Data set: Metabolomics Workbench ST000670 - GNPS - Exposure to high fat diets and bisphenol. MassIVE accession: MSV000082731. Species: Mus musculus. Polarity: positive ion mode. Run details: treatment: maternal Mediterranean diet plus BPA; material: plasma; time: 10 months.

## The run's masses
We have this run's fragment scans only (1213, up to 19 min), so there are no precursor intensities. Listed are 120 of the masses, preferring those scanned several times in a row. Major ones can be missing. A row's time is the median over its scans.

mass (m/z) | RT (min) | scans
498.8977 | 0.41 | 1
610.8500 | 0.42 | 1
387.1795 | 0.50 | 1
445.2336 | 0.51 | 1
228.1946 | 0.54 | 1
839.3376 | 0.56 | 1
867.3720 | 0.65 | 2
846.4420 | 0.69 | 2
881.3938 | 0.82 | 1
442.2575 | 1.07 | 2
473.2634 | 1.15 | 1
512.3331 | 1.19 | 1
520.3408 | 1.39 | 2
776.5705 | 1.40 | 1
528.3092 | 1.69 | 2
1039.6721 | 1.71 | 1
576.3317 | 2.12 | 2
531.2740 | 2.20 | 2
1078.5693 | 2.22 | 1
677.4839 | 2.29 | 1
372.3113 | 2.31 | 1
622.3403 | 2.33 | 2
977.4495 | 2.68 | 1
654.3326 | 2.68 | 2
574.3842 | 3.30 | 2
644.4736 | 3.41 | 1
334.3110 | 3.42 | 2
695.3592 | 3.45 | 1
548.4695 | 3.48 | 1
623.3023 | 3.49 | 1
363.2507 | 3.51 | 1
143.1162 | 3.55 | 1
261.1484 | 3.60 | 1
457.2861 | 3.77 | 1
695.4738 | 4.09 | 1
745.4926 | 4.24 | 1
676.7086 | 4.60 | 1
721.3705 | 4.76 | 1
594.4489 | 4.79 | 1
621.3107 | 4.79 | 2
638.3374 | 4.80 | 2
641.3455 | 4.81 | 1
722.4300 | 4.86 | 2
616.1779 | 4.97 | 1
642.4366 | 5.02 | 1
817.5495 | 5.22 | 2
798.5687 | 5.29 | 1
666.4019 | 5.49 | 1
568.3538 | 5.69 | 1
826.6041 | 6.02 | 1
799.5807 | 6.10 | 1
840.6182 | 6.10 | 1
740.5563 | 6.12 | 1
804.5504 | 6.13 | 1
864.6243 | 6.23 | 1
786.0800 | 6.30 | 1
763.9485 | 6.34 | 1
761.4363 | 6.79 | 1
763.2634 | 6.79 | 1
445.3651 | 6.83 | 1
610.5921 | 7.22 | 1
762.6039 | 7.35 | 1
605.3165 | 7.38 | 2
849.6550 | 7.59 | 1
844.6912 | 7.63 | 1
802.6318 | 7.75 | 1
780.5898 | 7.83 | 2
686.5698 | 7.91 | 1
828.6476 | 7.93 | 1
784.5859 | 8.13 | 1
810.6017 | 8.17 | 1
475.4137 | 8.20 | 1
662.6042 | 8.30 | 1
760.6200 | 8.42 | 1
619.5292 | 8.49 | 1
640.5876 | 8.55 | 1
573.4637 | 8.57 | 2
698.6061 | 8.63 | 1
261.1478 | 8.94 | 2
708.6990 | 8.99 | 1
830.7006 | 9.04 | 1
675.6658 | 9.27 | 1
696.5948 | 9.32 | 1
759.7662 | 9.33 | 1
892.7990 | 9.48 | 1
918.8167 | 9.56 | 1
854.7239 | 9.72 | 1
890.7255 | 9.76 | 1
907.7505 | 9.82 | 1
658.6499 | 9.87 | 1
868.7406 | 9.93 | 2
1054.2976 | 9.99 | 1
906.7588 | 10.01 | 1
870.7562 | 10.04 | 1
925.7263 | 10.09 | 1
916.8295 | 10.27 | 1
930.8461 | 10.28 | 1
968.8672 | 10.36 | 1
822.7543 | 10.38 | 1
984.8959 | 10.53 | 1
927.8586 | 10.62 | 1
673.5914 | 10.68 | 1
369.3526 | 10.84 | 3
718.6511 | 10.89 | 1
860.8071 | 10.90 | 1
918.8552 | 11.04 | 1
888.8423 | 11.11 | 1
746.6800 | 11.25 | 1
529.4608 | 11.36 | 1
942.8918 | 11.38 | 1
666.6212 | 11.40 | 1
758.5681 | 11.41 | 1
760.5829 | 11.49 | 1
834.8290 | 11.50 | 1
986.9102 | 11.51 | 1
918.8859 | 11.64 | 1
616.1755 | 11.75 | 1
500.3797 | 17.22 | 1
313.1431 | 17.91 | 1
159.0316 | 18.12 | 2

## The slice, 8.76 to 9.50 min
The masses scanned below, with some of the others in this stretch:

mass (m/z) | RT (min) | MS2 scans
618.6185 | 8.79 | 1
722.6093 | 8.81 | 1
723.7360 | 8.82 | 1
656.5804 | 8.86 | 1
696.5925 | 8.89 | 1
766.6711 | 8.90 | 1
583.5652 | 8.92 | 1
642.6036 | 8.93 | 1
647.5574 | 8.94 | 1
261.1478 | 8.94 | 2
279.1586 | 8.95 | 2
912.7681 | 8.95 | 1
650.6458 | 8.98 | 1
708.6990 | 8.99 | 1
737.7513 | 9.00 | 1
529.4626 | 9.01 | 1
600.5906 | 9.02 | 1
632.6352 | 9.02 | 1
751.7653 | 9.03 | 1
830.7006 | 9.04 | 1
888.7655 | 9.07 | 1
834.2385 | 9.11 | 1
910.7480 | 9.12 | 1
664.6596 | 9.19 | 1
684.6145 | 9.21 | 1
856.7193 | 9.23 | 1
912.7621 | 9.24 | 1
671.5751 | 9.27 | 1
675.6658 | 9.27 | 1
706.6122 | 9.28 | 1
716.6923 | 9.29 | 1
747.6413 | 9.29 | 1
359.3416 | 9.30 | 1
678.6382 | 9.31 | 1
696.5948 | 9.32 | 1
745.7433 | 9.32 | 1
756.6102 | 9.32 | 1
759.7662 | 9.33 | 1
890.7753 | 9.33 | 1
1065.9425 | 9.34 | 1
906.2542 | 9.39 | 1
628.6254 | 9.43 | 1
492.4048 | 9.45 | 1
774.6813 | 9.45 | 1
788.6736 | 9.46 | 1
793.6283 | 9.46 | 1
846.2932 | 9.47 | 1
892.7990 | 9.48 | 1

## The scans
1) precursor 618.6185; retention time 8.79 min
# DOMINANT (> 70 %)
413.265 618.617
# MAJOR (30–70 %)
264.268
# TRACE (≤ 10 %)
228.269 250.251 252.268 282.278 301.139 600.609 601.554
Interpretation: [M+H-H2O]+ of Cer 18:1;O2/23:0, C41H81NO3 (rule-based lipid annotation).
Annotated peaks:
- 250.251 = C17H32N+
- 252.268 = C17H34N+
- 264.268 = C18H34N+
- 282.278 = C18H36NO+
- 600.609 = C41H78NO+ (H2O lost)
- 618.617 = C41H80NO2+ (precursor)

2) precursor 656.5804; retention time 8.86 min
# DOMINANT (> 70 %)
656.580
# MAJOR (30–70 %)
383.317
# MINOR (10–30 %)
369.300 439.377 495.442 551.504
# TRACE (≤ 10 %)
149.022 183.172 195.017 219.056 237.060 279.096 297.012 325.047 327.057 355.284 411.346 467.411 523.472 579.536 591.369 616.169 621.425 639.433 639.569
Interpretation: triacylglycerol; TG 36:0; C39H74O6; [M+NH4]+.
Annotated peaks:
- 355.284 = C21H39O4+
- 369.300 = C22H41O4+
- 383.317 = C23H43O4+
- 411.346 = C25H47O4+
- 439.377 = C27H51O4+
- 467.411 = C29H55O4+
- 495.442 = C31H59O4+
- 523.472 = C33H63O4+
- 551.504 = C35H67O4+
- 579.536 = C37H71O4+ (C2H7NO2 lost)
- 656.580 = C39H78NO6+ (precursor)

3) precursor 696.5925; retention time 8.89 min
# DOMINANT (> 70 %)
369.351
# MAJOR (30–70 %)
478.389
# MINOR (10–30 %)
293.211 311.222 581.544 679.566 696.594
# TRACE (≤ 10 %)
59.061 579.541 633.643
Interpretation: Composition C45H78NO4+; not identified further.
Annotated peaks:
- 293.211 = C18H29O3+
- 311.222 = C18H31O4+
- 369.351 = C27H45+
- 478.389 = C29H52NO4+
- 679.566 = C45H75O4+ (NH3 lost)
- 696.594 = C45H78NO4+ (precursor)

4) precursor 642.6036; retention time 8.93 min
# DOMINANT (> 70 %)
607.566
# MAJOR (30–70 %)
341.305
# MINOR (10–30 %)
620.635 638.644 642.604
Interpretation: Fragments are those of a diacylglycerol. Mass fits DG 18:0_18:0, C39H76O5, as [M+NH4]+.
Annotated peaks:
- 341.305 = C21H41O3+
- 607.566 = C39H75O4+ (H2O + NH3 lost)
- 642.604 = C39H80NO5+ (precursor)

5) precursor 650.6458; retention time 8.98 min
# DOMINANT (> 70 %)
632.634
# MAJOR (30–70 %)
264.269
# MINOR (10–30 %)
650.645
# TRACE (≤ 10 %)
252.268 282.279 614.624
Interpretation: Lipid: Cer 18:1;O2/24:0 (C42H83NO3, [M+H]+).
Annotated peaks:
- 264.269 = C18H34N+
- 282.279 = C18H36NO+
- 614.624 = C42H80NO+ (2 H2O lost)
- 632.634 = C42H82NO2+ (H2O lost)
- 650.645 = C42H84NO3+ (precursor)

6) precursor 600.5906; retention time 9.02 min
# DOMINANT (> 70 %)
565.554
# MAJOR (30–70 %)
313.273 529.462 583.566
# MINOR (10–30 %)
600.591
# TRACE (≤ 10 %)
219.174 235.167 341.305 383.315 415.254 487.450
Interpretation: Likely formula C37H74O4 ([M+NH4]+, ion C37H78NO4+).
Annotated peaks:
- 313.273 = C19H37O3+
- 565.554 = C37H73O3+ (H2O + NH3 lost)
- 583.566 = C37H75O4+ (NH3 lost)
- 600.591 = C37H78NO4+ (precursor)

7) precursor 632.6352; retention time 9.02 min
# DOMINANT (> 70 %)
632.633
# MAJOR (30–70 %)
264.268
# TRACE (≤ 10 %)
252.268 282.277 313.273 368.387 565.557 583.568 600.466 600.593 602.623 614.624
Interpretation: Appears at about the same time as scan 5, and together they fit one molecule, C42H83NO3, as [M+H]+ there and [M+H-H2O]+ here. The ion is then C42H82NO2+.
Annotated peaks:
- 252.268 = C17H34N+
- 264.268 = C18H34N+
- 282.277 = C18H36NO+
- 368.387 = C24H50NO+
- 602.623 = C41H80NO+ (CH2O lost)
- 614.624 = C42H80NO+ (H2O lost)
- 632.633 = C42H82NO2+ (precursor)

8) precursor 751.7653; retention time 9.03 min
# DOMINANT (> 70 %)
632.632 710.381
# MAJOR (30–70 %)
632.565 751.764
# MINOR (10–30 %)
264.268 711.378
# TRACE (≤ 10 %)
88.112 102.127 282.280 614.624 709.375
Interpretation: Small ions: 102.127 C6H16N+, 88.112 C5H14N+. Formula: undetermined. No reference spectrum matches.

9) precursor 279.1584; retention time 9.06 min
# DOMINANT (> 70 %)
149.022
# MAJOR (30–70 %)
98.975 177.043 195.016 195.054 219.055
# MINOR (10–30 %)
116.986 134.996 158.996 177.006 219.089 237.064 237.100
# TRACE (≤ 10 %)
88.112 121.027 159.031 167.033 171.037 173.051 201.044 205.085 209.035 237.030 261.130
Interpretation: Likely formula C16H22O4 ([M+H]+, ion C16H23O4+). Much of the strong signal is not assigned to this ion.

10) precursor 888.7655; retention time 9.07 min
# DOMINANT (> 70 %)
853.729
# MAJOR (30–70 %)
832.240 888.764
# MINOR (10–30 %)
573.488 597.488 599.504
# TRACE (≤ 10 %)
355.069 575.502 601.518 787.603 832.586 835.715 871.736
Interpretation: Likely formula C55H98O7 ([M+NH4]+, ion C55H102NO7+). This scan alone may not settle the call.
Annotated peaks:
- 573.488 = C37H65O4+
- 575.502 = C37H67O4+
- 599.504 = C39H67O4+
- 601.518 = C39H69O4+
- 853.729 = C55H97O6+ (H2O + NH3 lost)
- 888.764 = C55H102NO7+ (precursor)

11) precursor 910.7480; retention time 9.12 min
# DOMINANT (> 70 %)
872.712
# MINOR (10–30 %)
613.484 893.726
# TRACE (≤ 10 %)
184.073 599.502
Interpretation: Composition C57H100NO7+; not identified further. This scan alone may not settle the call.

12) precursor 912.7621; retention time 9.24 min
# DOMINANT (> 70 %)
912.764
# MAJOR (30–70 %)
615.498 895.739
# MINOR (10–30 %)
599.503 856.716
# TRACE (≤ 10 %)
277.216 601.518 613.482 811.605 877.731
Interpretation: Composition C57H102NO7+; not identified further.
Annotated peaks:
- 599.503 = C39H67O4+
- 601.518 = C39H69O4+
- 613.482 = C39H65O5+
- 615.498 = C39H67O5+
- 877.731 = C57H97O6+ (H2O + NH3 lost)
- 895.739 = C57H99O7+ (NH3 lost)
- 912.764 = C57H102NO7+ (precursor)

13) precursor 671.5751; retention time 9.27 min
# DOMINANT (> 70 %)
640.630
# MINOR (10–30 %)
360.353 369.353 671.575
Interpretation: Ion formula probably C47H75O2+. This scan alone may not settle the call. Much of the strong signal is not assigned to this ion.

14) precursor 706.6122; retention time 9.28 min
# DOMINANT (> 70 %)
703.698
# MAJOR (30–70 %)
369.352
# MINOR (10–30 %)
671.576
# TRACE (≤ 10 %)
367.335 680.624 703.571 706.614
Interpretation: Composition C47H80NO3+; not identified further. This scan alone may not settle the call. Much of the strong signal is not assigned to this ion.

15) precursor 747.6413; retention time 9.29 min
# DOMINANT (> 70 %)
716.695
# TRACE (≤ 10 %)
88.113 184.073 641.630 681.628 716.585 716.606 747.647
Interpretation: Ion formula probably C49H83N2O3+. Another ion of the same compound would help confirm this. Much of the strong signal is not assigned to this ion.

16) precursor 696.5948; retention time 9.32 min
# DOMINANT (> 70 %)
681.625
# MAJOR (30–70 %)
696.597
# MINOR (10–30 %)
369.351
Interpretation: Composition C45H78NO4+; not identified further. This scan alone may not settle the call. Much of the strong signal is not assigned to this ion.

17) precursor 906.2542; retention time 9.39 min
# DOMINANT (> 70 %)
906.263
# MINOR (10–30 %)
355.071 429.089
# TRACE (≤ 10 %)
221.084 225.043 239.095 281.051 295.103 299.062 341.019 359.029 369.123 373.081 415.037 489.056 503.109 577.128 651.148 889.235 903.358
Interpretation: Reads as siloxane background ion.

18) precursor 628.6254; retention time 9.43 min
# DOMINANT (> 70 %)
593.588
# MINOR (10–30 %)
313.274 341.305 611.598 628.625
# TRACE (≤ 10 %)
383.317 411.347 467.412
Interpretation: Likely formula C39H78O4 ([M+NH4]+, ion C39H82NO4+). Class: Glycerolipids.
Annotated peaks:
- 313.274 = C19H37O3+
- 341.305 = C21H41O3+
- 593.588 = C39H77O3+ (H2O + NH3 lost)
- 611.598 = C39H79O4+ (NH3 lost)
- 628.625 = C39H82NO4+ (precursor)

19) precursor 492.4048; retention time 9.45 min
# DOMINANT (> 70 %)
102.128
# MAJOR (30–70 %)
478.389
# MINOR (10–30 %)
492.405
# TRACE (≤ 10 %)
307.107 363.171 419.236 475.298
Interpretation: Ion formula probably C30H54NO4+.
Annotated peaks:
- 102.128 = C6H16N+
- 478.389 = C29H52NO4+ (CH2 lost)
- 492.405 = C30H54NO4+ (precursor)

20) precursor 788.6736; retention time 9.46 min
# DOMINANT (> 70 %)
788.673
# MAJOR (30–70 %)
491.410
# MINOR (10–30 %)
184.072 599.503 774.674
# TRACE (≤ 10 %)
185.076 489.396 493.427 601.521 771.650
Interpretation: Level 3: TG 46:4 | C49H86O6 | [M+NH4]+.
Annotated peaks:
- 489.396 = C31H53O4+
- 491.410 = C31H55O4+
- 493.427 = C31H57O4+
- 599.503 = C39H67O4+
- 601.521 = C39H69O4+
- 771.650 = C49H87O6+ (NH3 lost)
- 788.673 = C49H90NO6+ (precursor)

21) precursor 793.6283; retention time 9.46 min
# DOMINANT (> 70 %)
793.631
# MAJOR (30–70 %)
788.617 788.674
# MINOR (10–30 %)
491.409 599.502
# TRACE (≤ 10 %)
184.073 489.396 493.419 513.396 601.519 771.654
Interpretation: Appears at about the same time as scan 20, and the two masses fit one molecule, C49H86O6, as [M+NH4]+ there and [M+Na]+ here. That would make the ion C49H86NaO6+.

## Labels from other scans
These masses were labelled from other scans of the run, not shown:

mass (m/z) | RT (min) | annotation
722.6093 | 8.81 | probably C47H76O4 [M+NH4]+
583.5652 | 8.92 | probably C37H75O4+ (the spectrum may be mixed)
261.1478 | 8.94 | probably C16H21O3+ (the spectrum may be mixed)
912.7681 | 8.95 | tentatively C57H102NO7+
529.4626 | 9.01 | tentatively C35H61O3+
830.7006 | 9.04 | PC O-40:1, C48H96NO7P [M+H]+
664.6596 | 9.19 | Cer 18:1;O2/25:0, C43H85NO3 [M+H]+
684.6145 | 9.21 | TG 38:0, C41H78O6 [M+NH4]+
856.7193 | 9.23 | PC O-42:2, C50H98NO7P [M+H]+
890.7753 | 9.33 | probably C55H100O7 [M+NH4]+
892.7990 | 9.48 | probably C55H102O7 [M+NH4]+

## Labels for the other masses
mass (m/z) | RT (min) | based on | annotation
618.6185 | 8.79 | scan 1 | Cer 18:1;O2/23:0, C41H81NO3 [M+H-H2O]+
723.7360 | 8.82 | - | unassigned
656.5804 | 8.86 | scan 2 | TG 36:0, C39H74O6 [M+NH4]+
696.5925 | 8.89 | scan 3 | C45H78NO4+
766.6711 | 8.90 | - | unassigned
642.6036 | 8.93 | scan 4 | DG 18:0_18:0, C39H76O5 [M+NH4]+
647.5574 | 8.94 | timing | probably [M+Na]+ of the molecule that gives 642.6036 (DG 18:0_18:0)
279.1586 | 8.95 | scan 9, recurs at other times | probably C16H22O4 [M+H]+ (the spectrum may be mixed) (perhaps background, or a peak's tail)
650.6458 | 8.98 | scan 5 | Cer 18:1;O2/24:0, C42H83NO3 [M+H]+
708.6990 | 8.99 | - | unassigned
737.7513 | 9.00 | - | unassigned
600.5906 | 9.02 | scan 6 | probably C37H74O4 [M+NH4]+
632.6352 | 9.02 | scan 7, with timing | probably [M+H-H2O]+ of the molecule that gives 650.6458 (Cer 18:1;O2/24:0)
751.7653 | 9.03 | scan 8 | unassigned
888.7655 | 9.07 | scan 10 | probably C55H98O7 [M+NH4]+
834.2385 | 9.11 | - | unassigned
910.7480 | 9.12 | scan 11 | probably C57H100NO7+
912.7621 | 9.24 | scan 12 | C57H102NO7+
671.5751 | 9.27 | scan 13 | tentatively C47H75O2+ (the spectrum may be mixed)
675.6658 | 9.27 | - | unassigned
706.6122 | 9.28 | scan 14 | probably C47H80NO3+ (the spectrum may be mixed)
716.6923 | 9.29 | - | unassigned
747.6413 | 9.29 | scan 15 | tentatively C49H83N2O3+ (the spectrum may be mixed)
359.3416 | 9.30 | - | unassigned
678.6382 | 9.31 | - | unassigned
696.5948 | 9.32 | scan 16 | probably C45H78NO4+ (the spectrum may be mixed)
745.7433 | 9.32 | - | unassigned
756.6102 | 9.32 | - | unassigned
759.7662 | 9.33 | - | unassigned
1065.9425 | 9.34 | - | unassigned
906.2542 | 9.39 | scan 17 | probably a siloxane background ion
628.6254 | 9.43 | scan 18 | probably C39H78O4 [M+NH4]+
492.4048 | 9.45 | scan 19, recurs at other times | tentatively C30H54NO4+ (perhaps background, or a peak's tail)
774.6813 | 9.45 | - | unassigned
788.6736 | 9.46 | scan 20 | TG 46:4, C49H86O6 [M+NH4]+
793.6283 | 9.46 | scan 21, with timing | probably [M+Na]+ of the molecule that gives 788.6736 (TG 46:4)
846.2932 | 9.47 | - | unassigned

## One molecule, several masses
- At 8.93 min, 2 masses probably come from one molecule, DG 18:0_18:0 (C39H76O5): 642.6036 [M+NH4]+ and 647.5574 [M+Na]+.
- At 8.98 min, 2 masses probably come from one molecule, Cer 18:1;O2/24:0 (C42H83NO3): 650.6458 [M+H]+ and 632.6352 [M+H-H2O]+.
- At 9.46 min, 2 masses probably come from one molecule, TG 46:4 (C49H86O6): 788.6736 [M+NH4]+ and 793.6283 [M+Na]+.